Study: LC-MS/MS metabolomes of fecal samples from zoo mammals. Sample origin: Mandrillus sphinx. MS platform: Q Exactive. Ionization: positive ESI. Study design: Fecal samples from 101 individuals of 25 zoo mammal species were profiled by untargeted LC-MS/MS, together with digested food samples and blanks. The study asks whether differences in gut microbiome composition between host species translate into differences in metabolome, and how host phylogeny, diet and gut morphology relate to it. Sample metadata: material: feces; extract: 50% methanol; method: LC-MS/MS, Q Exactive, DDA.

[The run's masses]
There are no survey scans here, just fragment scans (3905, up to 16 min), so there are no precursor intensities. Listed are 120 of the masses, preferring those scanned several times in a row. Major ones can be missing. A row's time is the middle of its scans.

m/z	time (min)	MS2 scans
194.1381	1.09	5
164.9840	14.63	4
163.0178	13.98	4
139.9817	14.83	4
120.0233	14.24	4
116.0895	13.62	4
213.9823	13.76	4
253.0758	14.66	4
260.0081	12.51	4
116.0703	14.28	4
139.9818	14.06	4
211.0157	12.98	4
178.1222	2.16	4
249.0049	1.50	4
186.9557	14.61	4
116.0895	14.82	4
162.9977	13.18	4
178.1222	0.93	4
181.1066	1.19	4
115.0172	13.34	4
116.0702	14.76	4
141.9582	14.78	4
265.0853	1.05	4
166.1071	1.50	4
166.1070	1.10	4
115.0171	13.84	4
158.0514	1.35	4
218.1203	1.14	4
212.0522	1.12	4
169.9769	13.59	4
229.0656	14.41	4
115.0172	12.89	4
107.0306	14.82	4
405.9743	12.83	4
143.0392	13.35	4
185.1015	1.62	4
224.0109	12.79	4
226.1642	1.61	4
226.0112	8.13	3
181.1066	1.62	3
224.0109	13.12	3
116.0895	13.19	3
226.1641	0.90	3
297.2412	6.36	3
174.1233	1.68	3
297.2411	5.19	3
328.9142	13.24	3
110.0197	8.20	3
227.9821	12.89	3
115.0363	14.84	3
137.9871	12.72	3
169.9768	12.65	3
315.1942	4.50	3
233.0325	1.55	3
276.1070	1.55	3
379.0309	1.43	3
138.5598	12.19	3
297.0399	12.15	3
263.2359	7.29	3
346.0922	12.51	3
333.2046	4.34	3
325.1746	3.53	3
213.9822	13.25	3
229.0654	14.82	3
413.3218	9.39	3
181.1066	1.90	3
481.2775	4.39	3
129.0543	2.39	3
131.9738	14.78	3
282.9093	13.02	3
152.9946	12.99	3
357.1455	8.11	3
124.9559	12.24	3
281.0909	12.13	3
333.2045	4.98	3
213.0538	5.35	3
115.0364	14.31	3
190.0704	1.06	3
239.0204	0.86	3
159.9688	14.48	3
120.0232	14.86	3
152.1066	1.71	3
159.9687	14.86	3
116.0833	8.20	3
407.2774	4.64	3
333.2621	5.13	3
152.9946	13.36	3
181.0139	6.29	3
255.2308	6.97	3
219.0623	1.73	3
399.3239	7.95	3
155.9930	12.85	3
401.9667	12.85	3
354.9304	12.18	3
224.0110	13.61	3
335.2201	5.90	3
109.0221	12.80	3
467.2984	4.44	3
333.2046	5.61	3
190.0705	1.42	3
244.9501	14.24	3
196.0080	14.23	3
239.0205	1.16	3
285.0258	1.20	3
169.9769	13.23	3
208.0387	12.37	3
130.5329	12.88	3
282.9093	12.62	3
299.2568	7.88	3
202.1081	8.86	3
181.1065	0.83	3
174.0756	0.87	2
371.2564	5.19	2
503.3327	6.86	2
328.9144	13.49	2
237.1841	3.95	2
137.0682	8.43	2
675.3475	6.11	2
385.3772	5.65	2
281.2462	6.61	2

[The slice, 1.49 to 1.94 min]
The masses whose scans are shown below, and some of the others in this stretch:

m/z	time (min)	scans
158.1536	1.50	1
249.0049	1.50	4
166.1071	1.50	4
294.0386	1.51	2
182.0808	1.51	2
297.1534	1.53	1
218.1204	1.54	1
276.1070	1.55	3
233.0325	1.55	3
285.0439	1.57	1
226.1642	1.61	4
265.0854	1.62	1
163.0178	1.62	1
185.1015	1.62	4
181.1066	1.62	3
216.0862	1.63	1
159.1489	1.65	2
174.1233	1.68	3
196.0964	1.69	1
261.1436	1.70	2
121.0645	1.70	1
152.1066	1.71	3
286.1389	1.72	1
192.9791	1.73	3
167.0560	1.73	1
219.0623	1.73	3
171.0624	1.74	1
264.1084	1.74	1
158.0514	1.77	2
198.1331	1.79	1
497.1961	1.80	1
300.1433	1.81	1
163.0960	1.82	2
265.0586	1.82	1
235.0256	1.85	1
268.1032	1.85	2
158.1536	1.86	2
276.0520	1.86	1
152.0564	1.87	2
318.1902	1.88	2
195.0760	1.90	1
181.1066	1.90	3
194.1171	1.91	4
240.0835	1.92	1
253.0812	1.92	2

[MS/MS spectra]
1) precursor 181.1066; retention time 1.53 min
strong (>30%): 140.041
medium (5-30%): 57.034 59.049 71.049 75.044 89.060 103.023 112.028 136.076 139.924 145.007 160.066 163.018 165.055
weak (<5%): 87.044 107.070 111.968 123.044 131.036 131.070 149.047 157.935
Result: C7H17O5+; most likely C7H16O5 as [M+H]+. No structure assigned. Some main peaks are unassigned, so the spectrum may be mixed.

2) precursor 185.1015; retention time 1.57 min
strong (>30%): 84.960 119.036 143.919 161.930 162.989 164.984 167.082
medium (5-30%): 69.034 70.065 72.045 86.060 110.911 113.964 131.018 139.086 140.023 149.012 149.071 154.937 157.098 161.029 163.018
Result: Small ions: 139.086 C7H11N2O+, 86.060 C4H8NO+, 72.045 C3H6NO+, 70.065 C4H8N+, 69.034 C4H5O+.

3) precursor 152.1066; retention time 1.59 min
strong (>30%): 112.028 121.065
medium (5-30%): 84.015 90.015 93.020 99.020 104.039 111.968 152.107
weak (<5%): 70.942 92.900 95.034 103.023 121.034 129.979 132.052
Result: Composition C9H14NO+; not identified further.
Peak assignments:
m/z 152.107 C9H14NO+ precursor
m/z 121.065 C8H9O+ loss of CH5N

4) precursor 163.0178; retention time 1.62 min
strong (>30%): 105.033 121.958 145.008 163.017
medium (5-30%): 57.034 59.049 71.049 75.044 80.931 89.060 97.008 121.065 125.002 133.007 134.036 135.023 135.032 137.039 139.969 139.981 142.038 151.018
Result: Losses from the precursor: H2O to 145.008, CH2O to 133.007. Small ions: 75.044 C3H7O2+, 71.049 C4H7O+, 59.049 C3H7O+, 57.034 C3H5O+.

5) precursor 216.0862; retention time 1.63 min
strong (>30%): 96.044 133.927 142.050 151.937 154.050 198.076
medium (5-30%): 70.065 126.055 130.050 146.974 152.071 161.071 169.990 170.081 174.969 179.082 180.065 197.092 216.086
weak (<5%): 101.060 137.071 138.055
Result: C9H14NO5+; most likely C9H13NO5 as [M+H]+. No structure assigned.
Candidates for C9H13NO5 [M+H]+, with the chance of each:
O=C1C2CCC(O2)C(=O)N1CC(O)CO 38%
O=C1C2CCC(O2)C(=O)N1C(CO)CO 7%
CC1CC(=O)N(C(C(=O)O)C(C)O)C1=O 4%
other 51%
Peak assignments:
m/z 216.086 C9H14NO5+ precursor
m/z 198.076 C9H12NO4+ loss of H2O
m/z 180.065 C9H10NO3+ loss of 2 H2O
m/z 170.081 C8H12NO3+ loss of CH2O2
m/z 154.050 C7H8NO3+ loss of C2H6O2
m/z 152.071 C8H10NO2+ loss of CH2O2 + H2O
m/z 142.050 C6H8NO3+ loss of C3H6O2
m/z 130.050 C5H8NO3+ loss of C4H6O2
m/z 126.055 C6H8NO2+ loss of C3H6O3
m/z 96.044 C5H6NO+
m/z 70.065 C4H8N+

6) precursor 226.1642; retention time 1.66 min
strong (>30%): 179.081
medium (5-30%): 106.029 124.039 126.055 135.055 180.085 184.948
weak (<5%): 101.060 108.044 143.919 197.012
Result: Unknown.

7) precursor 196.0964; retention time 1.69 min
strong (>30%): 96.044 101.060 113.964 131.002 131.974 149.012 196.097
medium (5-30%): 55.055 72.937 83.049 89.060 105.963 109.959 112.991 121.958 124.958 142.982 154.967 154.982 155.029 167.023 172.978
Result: Tentative composition C10H14NO3+. This scan alone may not settle the call. Some main peaks are unassigned, so the spectrum may be mixed.

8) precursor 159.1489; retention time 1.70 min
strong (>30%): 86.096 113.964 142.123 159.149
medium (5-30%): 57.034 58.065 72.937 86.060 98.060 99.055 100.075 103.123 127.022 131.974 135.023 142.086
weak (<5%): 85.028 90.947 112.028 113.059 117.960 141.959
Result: [M+H]+ of C8H18N2O; best candidate, uncertain: C3:0 Cadaverine, CCC(=O)NCCCCCN.
Candidates for C8H18N2O [M+H]+, with the chance of each:
C3:0 Cadaverine, CCC(=O)NCCCCCN 62%
other 38%
Peak assignments:
m/z 159.149 C8H19N2O+ precursor
m/z 142.123 C8H16NO+ loss of NH3
m/z 103.123 C5H15N2+ loss of C3H4O
m/z 100.075 C5H10NO+ loss of C3H9N
m/z 86.096 C5H12N+ loss of C3H7NO
m/z 86.060 C4H8NO+ loss of C4H11N
m/z 58.065 C3H8N+
m/z 57.034 C3H5O+

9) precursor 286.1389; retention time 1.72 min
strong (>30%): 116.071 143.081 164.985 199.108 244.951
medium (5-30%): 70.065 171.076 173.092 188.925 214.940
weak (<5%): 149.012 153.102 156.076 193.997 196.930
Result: C12H20N3O5+; most likely C12H19N3O5 as [M+H]+. No structure assigned.
Peak assignments:
m/z 199.108 C9H15N2O3+ loss of C3H5NO2
m/z 173.092 C7H13N2O3+
m/z 171.076 C7H11N2O3+
m/z 156.076 C6H10N3O2+
m/z 153.102 C8H13N2O+
m/z 143.081 C6H11N2O2+
m/z 116.071 C5H10NO2+
m/z 70.065 C4H8N+

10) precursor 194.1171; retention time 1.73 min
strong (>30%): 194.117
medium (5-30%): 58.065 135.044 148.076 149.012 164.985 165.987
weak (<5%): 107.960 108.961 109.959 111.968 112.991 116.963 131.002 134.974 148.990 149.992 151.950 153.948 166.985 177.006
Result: Tentative composition C11H16NO2+.
Peak assignments:
m/z 194.117 C11H16NO2+ precursor
m/z 148.076 C9H10NO+ loss of C2H6O
m/z 135.044 C8H7O2+ loss of C3H9N
m/z 58.065 C3H8N+

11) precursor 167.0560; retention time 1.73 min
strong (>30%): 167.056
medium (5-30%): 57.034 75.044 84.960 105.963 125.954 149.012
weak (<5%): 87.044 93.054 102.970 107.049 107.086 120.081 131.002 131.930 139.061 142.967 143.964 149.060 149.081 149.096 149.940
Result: Losses from the precursor: CO to 139.061. Small ions: 139.061 C5H7N4O+, 107.049 C7H7O+, 93.054 C3H9O3+, 87.044 C4H7O2+, 75.044 C3H7O2+, 57.034 C3H5O+.

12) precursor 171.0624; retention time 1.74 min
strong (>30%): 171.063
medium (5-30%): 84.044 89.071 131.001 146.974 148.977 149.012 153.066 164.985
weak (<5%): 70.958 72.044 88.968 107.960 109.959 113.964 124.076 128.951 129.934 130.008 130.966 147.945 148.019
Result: Tentative composition C6H12NaO4+. This ion alone may not settle the call.

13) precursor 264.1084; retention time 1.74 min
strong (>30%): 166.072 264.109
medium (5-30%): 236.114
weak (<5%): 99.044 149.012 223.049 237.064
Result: C11H14N5O3+; most likely C11H13N5O3 as [M+H]+. No structure assigned.
Peak assignments:
m/z 264.109 C11H14N5O3+ precursor
m/z 236.114 C10H14N5O2+ loss of CO
m/z 166.072 C6H8N5O+ loss of C5H6O2
m/z 99.044 C5H7O2+

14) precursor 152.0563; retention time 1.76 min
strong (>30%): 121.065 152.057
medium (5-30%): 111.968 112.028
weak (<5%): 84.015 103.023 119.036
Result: Tentative composition C5H6N5O+. The call may need more than this one scan. Some main peaks are unassigned, so the spectrum may be mixed.

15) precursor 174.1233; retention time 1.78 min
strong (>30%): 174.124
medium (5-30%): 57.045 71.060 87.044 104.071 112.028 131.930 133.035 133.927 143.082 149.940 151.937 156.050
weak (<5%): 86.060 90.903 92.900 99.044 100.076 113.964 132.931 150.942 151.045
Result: C7H16N3O2+; most likely C7H15N3O2 as [M+H]+. No structure assigned.

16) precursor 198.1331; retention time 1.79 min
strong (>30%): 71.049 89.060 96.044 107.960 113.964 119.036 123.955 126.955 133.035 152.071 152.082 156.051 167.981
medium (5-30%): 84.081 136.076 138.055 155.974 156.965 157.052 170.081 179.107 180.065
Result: Composition C7H20NO5+; not identified further. This scan alone may not settle the call. Some main peaks are unassigned, so the spectrum may be mixed.

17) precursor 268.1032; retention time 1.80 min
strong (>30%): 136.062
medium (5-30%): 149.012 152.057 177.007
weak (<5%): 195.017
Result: Tentative composition C10H14N5O4+.
Candidates for C10H13N5O4 [M+H]+, with the chance of each:
2-(hydroxymethyl)-5-(2-imino-1H-purin-9-yl)oxolane-3,4-diol, N=c1nc2c(c[nH]1)ncn2C1OC(CO)C(O)C1O 16%
Adenosine, Nc1ncnc2c1ncn2C1OC(CO)C(O)C1O 9%
2-(6-aminopurin-9-yl)oxane-3,4,5-triol, Nc1ncnc2c1ncn2C1OCC(O)C(O)C1O 4%
other 71%
Peak assignments:
m/z 152.057 C5H6N5O+
m/z 136.062 C5H6N5+

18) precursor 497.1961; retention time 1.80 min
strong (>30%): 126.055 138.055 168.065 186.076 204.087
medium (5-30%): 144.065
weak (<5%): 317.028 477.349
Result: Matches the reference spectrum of (NAG)(NAM)-None. Formula C19H32N2O13, ion [M+H]+, structure CC(=O)NC1C(OC2C(CO)OC(O)C(NC(C)=O)C2OC(C)C(=O)O)OC(CO)C(O)C1O. Class: Organooxygen compounds.
Peak assignments:
m/z 204.087 C8H14NO5+ HexNAc oxonium
m/z 186.076 C8H12NO4+
m/z 168.065 C8H10NO3+
m/z 144.065 C6H10NO3+
m/z 138.055 C7H8NO2+
m/z 126.055 C6H8NO2+

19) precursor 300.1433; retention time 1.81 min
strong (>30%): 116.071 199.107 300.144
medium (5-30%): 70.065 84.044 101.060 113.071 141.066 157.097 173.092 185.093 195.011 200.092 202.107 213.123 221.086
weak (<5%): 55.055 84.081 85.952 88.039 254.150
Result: Small ions: 157.097 C7H13N2O2+, 141.066 C6H9N2O2+, 116.071 C5H10NO2+, 113.071 C5H9N2O+, 101.060 C5H9O2+, 88.039 C3H6NO2+, 84.044 C4H6NO+, 70.065 C4H8N+.

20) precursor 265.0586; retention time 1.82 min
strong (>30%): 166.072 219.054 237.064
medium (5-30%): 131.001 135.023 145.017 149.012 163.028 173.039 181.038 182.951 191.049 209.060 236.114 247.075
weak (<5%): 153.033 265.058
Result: Likely calcium adduct ion: CaC8H17O7+.

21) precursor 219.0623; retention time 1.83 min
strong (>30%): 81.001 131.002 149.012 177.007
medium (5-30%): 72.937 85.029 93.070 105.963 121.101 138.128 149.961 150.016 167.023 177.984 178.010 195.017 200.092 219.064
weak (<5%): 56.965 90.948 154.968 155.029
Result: Small ions: 93.070 C7H9+, 85.029 C4H5O2+.

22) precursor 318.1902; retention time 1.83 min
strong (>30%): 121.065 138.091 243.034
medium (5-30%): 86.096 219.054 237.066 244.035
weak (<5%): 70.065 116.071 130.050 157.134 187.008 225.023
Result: Small ions: 138.091 C8H12NO+, 121.065 C8H9O+, 86.096 C5H12N+.

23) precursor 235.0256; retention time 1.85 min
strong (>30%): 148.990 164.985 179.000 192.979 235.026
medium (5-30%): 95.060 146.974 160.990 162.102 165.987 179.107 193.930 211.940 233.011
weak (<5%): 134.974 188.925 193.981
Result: Likely iron adduct ion: FeC7H15O5+. This scan alone may not settle the call.

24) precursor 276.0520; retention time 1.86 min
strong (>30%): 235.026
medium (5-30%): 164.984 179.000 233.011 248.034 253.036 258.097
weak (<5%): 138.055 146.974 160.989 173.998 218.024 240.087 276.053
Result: Reads as metal adduct ion.

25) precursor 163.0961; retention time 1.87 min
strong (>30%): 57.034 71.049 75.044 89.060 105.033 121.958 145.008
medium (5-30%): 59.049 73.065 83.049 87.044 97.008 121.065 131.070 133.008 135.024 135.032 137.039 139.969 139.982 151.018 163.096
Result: C7H15O4+; most likely C7H14O4 as [M+H]+. No structure assigned.
Peak assignments:
m/z 163.096 C7H15O4+ precursor
m/z 131.070 C6H11O3+ loss of CH4O
m/z 89.060 C4H9O2+ loss of C3H6O2
m/z 87.044 C4H7O2+ loss of C3H8O2
m/z 83.049 C5H7O+
m/z 75.044 C3H7O2+ loss of C4H8O2
m/z 73.065 C4H9O+ loss of C3H6O3
m/z 71.049 C4H7O+ loss of C3H8O3
m/z 59.049 C3H7O+
m/z 57.034 C3H5O+

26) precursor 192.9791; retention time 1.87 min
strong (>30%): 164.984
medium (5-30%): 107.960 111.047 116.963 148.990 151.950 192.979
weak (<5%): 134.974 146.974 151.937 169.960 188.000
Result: Reads as inorganic or metal-containing ion.

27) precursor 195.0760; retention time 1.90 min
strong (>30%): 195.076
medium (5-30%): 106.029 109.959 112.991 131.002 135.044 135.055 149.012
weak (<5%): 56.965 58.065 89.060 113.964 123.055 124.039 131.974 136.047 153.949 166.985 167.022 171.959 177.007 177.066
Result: Tentative composition C9H11N2O3+. May be an in-source fragment.

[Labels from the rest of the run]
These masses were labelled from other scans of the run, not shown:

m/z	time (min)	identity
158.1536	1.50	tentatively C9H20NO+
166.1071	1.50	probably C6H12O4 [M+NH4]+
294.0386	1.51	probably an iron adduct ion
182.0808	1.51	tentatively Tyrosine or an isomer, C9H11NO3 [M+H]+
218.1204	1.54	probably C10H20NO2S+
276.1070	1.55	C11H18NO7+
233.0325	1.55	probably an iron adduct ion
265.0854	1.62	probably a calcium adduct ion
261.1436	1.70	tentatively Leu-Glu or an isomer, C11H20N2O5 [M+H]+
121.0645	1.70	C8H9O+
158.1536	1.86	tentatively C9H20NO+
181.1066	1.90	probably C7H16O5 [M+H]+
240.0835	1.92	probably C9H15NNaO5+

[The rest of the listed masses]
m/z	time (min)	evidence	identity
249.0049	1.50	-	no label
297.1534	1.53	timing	probably [2M+H]+ of the molecule that gives 166.1071 (C6H12O4)
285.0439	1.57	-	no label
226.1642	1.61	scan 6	no label
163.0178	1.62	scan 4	no label
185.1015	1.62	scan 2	no label
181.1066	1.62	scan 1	probably C7H16O5 [M+H]+ (the spectrum may be mixed)
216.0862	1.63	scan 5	probably C9H13NO5 [M+H]+
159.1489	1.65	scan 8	tentatively C3:0 Cadaverine, C8H18N2O [M+H]+
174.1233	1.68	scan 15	probably C7H15N3O2 [M+H]+
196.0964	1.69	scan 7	tentatively C10H14NO3+ (the spectrum may be mixed)
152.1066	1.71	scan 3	C9H14NO+
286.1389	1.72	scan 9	probably C12H19N3O5 [M+H]+
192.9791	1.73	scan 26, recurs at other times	probably an inorganic or metal-containing ion (perhaps background, or a peak's tail)
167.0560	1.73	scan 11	no label
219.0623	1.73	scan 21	no label
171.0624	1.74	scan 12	tentatively C6H12NaO4+
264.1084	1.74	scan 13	probably C11H13N5O3 [M+H]+
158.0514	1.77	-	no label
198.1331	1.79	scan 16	probably C7H20NO5+ (the spectrum may be mixed)
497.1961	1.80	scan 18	putatively (NAG)(NAM)-None, C19H32N2O13 [M+H]+
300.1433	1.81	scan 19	no label
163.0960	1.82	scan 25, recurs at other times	probably C7H14O4 [M+H]+ (perhaps background, or a peak's tail)
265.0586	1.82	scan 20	probably a calcium adduct ion
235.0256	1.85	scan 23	probably an iron adduct ion
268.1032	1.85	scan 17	tentatively C10H14N5O4+
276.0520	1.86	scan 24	probably a metal adduct ion
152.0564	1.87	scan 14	tentatively C5H6N5O+ (the spectrum may be mixed)
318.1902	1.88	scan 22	no label
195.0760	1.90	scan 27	tentatively C9H11N2O3+
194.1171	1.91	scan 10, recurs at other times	tentatively C11H16NO2+ (perhaps background, or a peak's tail)
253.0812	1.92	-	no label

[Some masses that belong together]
- At 1.50 min, 2 masses probably come from one molecule, C6H12O4: 166.1071 [M+NH4]+ and 297.1534 [2M+H]+.